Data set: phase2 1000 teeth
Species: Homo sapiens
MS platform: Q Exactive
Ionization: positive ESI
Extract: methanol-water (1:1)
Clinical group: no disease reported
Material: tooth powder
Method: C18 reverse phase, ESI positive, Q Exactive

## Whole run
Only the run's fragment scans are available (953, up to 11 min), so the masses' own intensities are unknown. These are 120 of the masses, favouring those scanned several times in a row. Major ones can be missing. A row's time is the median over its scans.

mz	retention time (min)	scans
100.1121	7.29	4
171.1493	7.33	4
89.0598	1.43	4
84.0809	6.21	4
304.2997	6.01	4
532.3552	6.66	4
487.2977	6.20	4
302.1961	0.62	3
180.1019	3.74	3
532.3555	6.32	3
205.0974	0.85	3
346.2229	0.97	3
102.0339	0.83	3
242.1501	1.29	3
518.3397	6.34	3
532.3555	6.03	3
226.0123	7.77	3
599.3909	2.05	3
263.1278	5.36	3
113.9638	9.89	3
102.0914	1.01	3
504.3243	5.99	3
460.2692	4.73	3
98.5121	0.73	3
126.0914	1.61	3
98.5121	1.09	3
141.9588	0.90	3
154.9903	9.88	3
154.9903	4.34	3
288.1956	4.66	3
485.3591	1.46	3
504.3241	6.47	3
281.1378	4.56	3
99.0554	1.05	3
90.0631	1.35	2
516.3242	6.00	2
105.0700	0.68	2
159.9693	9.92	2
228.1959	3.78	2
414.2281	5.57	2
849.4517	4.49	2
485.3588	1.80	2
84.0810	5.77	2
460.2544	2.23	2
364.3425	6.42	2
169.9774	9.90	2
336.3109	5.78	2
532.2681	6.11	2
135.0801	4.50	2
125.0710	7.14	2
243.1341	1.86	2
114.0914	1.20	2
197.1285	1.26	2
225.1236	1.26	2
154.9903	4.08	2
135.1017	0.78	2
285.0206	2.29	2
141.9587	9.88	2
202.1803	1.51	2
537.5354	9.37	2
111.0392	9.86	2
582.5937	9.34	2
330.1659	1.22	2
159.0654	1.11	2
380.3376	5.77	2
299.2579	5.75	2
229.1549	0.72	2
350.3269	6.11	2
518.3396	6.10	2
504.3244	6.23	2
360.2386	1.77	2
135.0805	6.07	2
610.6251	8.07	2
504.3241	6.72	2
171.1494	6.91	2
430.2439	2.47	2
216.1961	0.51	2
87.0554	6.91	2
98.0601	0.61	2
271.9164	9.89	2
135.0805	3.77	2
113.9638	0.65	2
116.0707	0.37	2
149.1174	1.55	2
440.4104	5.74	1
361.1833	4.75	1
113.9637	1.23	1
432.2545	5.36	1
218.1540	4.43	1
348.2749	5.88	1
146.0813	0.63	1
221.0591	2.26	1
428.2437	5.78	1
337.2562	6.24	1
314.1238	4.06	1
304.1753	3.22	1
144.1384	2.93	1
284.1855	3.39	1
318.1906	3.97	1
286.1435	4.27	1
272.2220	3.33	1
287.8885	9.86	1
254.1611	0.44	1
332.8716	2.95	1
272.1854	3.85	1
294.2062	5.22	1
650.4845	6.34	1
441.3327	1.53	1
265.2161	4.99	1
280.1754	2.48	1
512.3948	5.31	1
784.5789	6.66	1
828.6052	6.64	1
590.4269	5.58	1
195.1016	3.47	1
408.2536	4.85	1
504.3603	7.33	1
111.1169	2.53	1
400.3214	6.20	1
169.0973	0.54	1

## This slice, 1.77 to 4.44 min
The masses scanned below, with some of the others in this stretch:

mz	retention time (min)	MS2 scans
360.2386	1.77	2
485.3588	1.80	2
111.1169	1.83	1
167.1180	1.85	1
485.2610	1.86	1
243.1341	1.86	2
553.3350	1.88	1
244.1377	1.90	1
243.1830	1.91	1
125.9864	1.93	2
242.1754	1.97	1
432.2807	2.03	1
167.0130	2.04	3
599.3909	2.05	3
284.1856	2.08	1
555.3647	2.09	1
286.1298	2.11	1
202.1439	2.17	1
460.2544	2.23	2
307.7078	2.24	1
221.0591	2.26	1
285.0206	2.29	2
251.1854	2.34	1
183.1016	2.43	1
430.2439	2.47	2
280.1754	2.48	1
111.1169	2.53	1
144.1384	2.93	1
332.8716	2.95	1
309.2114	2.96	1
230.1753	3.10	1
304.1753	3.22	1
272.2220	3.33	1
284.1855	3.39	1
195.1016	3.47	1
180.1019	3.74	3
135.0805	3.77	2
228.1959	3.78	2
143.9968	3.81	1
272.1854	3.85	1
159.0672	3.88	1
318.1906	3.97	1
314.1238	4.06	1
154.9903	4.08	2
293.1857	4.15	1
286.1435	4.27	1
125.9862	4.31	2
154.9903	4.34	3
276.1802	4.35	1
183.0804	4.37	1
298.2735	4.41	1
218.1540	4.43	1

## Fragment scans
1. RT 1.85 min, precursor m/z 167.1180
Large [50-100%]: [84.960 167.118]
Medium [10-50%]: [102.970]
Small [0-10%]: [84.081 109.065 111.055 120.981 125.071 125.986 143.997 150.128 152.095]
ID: Ion formula C9H15N2O+; adduct and structure open. This scan alone may not settle the call.

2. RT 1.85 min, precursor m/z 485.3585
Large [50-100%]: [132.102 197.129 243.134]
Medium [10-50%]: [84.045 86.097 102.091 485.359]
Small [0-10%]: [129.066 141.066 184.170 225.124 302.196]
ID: Ion formula probably C26H49N2O6+. Class: Carboxylic acids and derivatives.
Peaks: 485.359 C26H49N2O6+ (precursor); 243.134 C11H19N2O4+; 225.124 C11H17N2O3+; 197.129 C10H17N2O2+; 141.066 C6H9N2O2+; 132.102 C6H14NO2+; 129.066 C5H9N2O2+; 102.091 C5H12NO+; 86.097 C5H12N+; 84.045 C4H6NO+

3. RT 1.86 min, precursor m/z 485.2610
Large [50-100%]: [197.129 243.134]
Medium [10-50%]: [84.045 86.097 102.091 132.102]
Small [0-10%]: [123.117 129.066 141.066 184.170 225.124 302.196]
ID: Ion formula probably C22H37N4O8+. Class: Carboxylic acids and derivatives.
Peaks: 243.134 C11H19N2O4+; 225.124 C11H17N2O3+; 197.129 C10H17N2O2+; 184.170 C11H22NO+; 141.066 C6H9N2O2+; 132.102 C6H14NO2+; 129.066 C5H9N2O2+; 102.091 C5H12NO+; 86.097 C5H12N+; 84.045 C4H6NO+

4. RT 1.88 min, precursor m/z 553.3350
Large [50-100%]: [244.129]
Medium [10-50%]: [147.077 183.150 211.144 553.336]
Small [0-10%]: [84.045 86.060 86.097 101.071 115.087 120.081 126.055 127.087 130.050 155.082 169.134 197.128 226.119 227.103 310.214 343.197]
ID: [M+H]+ of C26H44N6O7; a weak lead is CC(C)CC(N)C(=O)N1CCCC1C(=O)NC(C(=O)N1CCCC1C(=O)NC(CCC(N)=O)C(=O)O)C(C)C or something close to it.
Peaks: 553.336 C26H45N6O7+ (precursor); 244.129 C10H18N3O4+; 227.103 C10H15N2O4+; 211.144 C11H19N2O2+; 197.128 C10H17N2O2+; 183.150 C10H19N2O+; 169.134 C9H17N2O+; 155.082 C7H11N2O2+; 147.077 C5H11N2O3+; 130.050 C5H8NO3+; 127.087 C6H11N2O+; 86.097 C5H12N+; 86.060 C4H8NO+
Chance of each structure for C26H44N6O7 [M+H]+: CC(C)CC(N)C(=O)N1CCCC1C(=O)NC(C(=O)N1CCCC1C(=O)NC(CCC(N)=O)C(=O)O)C(C)C 26%; CCC(C)C(N)C(=O)N1CCCC1C(=O)NC(C(=O)N1CCCC1C(=O)NC(CCC(N)=O)C(=O)O)C(C)C (in silico) 4%; not listed 70%

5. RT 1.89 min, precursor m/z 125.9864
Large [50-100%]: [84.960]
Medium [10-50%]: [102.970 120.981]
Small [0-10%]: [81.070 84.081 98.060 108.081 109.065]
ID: Likely calcium adduct ion: CaC3H4NO2+.

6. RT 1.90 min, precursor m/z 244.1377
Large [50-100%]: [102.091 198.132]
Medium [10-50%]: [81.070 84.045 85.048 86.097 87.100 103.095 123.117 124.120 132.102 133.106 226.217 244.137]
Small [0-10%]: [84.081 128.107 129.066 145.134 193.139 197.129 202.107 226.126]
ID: Neutral losses: CH2O2 to 198.132. Small ions: 132.102 C6H14NO2+, 123.117 C9H15+, 102.091 C5H12NO+, 86.097 C5H12N+, 84.045 C4H6NO+, 81.070 C6H9+. Often a marker: 86.097 (leucine or isoleucine immonium), 84.045 (glutamate or glutamine fragment); isomers are possible.

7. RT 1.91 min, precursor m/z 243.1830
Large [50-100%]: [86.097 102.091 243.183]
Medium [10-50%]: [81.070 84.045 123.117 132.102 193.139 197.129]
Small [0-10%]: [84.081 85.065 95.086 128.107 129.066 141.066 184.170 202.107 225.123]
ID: Small ions: 132.102 C6H14NO2+, 129.066 C5H9N2O2+, 123.117 C9H15+, 102.091 C5H12NO+, 86.097 C5H12N+, 84.081 C5H10N+, 84.045 C4H6NO+, 81.070 C6H9+. Often a marker: 86.097 (leucine or isoleucine immonium), 84.045 (glutamate or glutamine fragment); isomers are possible.

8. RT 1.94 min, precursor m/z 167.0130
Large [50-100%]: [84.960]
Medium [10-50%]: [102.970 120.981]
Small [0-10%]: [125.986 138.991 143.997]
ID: Likely inorganic or metal-containing ion.

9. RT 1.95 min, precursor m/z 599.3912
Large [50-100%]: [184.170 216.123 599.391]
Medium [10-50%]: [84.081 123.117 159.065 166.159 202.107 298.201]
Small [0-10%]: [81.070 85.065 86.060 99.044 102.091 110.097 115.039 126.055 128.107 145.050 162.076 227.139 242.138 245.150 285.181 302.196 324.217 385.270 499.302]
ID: Ion formula probably C31H55N2O9+.
Peaks: 599.391 C31H55N2O9+ (precursor); 499.302 C25H43N2O8+ loss of C6H12O; 385.270 C20H37N2O5+; 302.196 C15H28NO5+; 298.201 C16H28NO4+; 285.181 C14H25N2O4+; 245.150 C11H21N2O4+; 242.138 C12H20NO4+; 227.139 C11H19N2O3+; 216.123 C10H18NO4+; 202.107 C9H16NO4+; 184.170 C11H22NO+; 166.159 C11H20N+; 159.065 C7H11O4+; 128.107 C7H14NO+; 123.117 C9H15+; 115.039 C5H7O3+; 102.091 C5H12NO+; 99.044 C5H7O2+; 84.081 C5H10N+; 81.070 C6H9+

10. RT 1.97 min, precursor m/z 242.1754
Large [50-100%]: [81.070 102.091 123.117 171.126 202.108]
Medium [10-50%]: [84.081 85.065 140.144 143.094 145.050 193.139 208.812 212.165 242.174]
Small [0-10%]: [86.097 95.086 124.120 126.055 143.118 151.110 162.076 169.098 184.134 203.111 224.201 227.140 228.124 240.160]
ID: Ion formula probably C13H24NO3+. Another ion of the same compound would help confirm this.
Peaks: 242.174 C13H24NO3+ (precursor); 212.165 C12H22NO2+ loss of CH2O; 184.134 C10H18NO2+ loss of C3H6O; 123.117 C9H15+ loss of C4H9NO3; 95.086 C7H11+ loss of C6H13NO3; 85.065 C5H9O+ loss of C8H15NO2; 81.070 C6H9+ loss of C7H15NO3

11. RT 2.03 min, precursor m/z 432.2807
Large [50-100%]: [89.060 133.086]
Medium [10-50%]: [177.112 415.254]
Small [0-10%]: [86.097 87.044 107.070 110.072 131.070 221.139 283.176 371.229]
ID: Likely Nonaethylene glycol, OCCOCCOCCOCCOCCOCCOCCOCCOCCO (C18H38O10, [M+NH4]+). Class: Organooxygen compounds.
Peaks: 415.254 C18H39O10+ loss of NH3; 177.112 C8H17O4+ from *CCOCCOCCOCCO; 133.086 C6H13O3+ from *CCOCCOCCO; 89.060 C4H9O2+ from *CCOCCO; 87.044 C4H7O2+
Chance of each structure for C18H38O10 [M+NH4]+: Nonaethylene glycol, OCCOCCOCCOCCOCCOCCOCCOCCOCCO 88%; not listed 12%

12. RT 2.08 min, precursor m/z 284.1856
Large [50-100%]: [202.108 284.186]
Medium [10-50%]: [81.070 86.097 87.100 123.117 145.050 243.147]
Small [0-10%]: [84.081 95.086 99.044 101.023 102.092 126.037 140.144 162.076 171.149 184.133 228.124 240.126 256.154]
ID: Ion formula probably C15H26NO4+.
Peaks: 284.186 C15H26NO4+ (precursor); 256.154 C13H22NO4+ loss of C2H4; 228.124 C11H18NO4+ loss of C4H8; 202.108 C9H16NO4+ loss of C6H10; 184.133 C10H18NO2+ loss of C5H8O2; 162.076 C6H12NO4+ loss of C9H14; 145.050 C6H9O4+ loss of C9H17N; 123.117 C9H15+ loss of C6H11NO4; 102.092 C5H12NO+ loss of C10H14O3; 101.023 C4H5O3+ loss of C11H21NO; 99.044 C5H7O2+ loss of C10H19NO2; 95.086 C7H11+ loss of C8H15NO4; 86.097 C5H12N+ loss of C10H14O4; 84.081 C5H10N+; 81.070 C6H9+

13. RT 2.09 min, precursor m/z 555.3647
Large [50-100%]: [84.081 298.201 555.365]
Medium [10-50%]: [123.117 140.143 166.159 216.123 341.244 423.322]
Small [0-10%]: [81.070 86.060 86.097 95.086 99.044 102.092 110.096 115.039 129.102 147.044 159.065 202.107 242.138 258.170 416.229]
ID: Ion C29H51N2O8+, likely [M+H]+ of C29H50N2O8; structure open.
Peaks: 555.365 C29H51N2O8+ (precursor); 423.322 C24H43N2O4+ loss of C5H8O4; 416.229 C20H34NO8+ loss of C9H17N; 341.244 C18H33N2O4+; 298.201 C16H28NO4+; 216.123 C10H18NO4+; 202.107 C9H16NO4+; 166.159 C11H20N+; 159.065 C7H11O4+; 140.143 C9H18N+; 123.117 C9H15+; 115.039 C5H7O3+; 110.096 C7H12N+; 102.092 C5H12NO+; 86.097 C5H12N+; 84.081 C5H10N+; 81.070 C6H9+

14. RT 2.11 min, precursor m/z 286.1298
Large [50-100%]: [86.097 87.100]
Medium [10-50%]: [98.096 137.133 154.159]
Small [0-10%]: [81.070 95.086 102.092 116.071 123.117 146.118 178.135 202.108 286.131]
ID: Ion formula probably C13H21N2O3S+. The selected precursor is its M+1 isotope peak.

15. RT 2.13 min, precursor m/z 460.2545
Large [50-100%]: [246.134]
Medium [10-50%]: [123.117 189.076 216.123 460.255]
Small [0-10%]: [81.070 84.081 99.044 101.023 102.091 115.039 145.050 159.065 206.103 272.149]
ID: Ion C22H38NO9+, likely [M+H]+ of C22H37NO9; structure open.
Peaks: 460.255 C22H38NO9+ (precursor); 272.149 C13H22NO5+ loss of C9H16O4; 246.134 C11H20NO5+; 216.123 C10H18NO4+; 189.076 C8H13O5+; 145.050 C6H9O4+; 123.117 C9H15+; 115.039 C5H7O3+; 102.091 C5H12NO+; 101.023 C4H5O3+; 99.044 C5H7O2+; 84.081 C5H10N+; 81.070 C6H9+
Chance of each structure for C22H37NO9 [M+H]+: COC(=O)CCC(=O)OC1CC(C)(C)N(CCOC(=O)CCC(=O)OCCO)C(C)(C)C1 (in silico) 20%; not listed 80%

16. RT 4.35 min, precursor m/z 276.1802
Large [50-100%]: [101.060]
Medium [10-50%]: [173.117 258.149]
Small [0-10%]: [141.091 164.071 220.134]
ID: Ion formula probably C13H26NO5+.
Peaks: 173.117 C9H17O3+ loss of C4H9NO2; 141.091 C8H13O2+ loss of C5H13NO3; 101.060 C5H9O2+ loss of C8H17NO3

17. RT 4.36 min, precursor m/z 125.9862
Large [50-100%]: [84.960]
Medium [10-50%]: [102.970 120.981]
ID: Likely calcium adduct ion: CaC3H4NO2+.

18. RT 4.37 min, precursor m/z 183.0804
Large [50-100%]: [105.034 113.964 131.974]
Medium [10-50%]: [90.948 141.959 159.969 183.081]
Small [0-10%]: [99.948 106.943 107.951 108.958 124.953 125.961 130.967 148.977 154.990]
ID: Ion formula probably C13H11O+. Some main peaks are unassigned, so the spectrum may be mixed.

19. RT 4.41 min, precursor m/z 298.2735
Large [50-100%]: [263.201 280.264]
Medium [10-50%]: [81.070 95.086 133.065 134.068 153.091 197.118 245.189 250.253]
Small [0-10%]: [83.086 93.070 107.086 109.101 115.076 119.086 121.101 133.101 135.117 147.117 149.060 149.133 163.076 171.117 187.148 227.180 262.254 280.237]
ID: Ion C18H36NO2+, likely [M+H]+ of C18H35NO2; structure open.
Peaks: 280.264 C18H34NO+ loss of H2O; 262.254 C18H32N+ loss of 2 H2O; 250.253 C17H32N+ loss of CH4O2; 153.091 C9H13O2+; 149.133 C11H17+; 135.117 C10H15+; 133.101 C10H13+; 121.101 C9H13+; 119.086 C9H11+; 115.076 C6H11O2+ loss of C12H25N; 109.101 C8H13+ loss of C10H23NO2; 107.086 C8H11+; 95.086 C7H11+; 93.070 C7H9+; 83.086 C6H11+; 81.070 C6H9+

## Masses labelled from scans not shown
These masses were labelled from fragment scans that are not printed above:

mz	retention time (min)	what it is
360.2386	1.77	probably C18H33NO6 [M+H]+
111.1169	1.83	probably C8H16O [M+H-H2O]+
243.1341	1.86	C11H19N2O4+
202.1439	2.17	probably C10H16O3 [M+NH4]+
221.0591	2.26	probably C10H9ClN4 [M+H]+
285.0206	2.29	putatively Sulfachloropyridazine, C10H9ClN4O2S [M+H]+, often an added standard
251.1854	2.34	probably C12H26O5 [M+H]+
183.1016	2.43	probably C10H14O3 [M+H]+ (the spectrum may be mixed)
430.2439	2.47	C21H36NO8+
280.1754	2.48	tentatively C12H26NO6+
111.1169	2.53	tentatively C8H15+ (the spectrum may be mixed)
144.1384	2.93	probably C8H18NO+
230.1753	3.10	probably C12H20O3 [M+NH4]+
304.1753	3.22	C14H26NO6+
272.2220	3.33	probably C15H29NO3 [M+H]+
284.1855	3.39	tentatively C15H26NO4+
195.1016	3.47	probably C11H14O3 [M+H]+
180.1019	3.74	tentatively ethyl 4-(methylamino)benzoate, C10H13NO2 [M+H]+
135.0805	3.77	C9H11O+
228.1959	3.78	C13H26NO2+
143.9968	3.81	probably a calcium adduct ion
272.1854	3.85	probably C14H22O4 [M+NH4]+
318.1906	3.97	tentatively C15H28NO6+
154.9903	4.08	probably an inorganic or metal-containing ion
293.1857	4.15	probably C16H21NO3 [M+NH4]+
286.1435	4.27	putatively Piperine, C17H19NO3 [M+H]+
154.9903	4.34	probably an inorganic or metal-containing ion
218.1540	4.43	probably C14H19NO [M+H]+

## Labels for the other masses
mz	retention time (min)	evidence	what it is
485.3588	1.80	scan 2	tentatively C26H49N2O6+
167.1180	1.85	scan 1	probably C9H15N2O+
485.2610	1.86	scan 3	tentatively C22H37N4O8+
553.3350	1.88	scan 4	tentatively CC(C)CC(N)C(=O)N1CCCC1C(=O)NC(C(=O)N1CCCC1C(=O)NC(CCC(N)=O)C(=O)O)C(C)C or an isomer, C26H44N6O7 [M+H]+
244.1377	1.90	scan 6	unlabelled
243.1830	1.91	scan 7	unlabelled
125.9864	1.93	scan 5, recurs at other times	probably a calcium adduct ion (perhaps background, or a peak's tail)
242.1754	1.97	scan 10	tentatively C13H24NO3+
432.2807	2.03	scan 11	likely Nonaethylene glycol, C18H38O10 [M+NH4]+, usually a lab contaminant
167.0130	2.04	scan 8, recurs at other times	probably an inorganic or metal-containing ion (perhaps background, or a peak's tail)
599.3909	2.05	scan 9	tentatively C31H55N2O9+
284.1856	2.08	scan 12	tentatively C15H26NO4+
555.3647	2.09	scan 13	probably C29H50N2O8 [M+H]+
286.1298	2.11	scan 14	perhaps an isotope peak of C13H21N2O3S+
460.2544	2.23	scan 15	probably C22H37NO9 [M+H]+
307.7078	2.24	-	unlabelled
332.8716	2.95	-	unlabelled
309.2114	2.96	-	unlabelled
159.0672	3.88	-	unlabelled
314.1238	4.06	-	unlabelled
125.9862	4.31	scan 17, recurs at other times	probably a calcium adduct ion (perhaps background, or a peak's tail)
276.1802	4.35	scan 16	tentatively C13H26NO5+
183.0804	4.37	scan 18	tentatively C13H11O+ (the spectrum may be mixed)
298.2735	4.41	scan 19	probably C18H35NO2 [M+H]+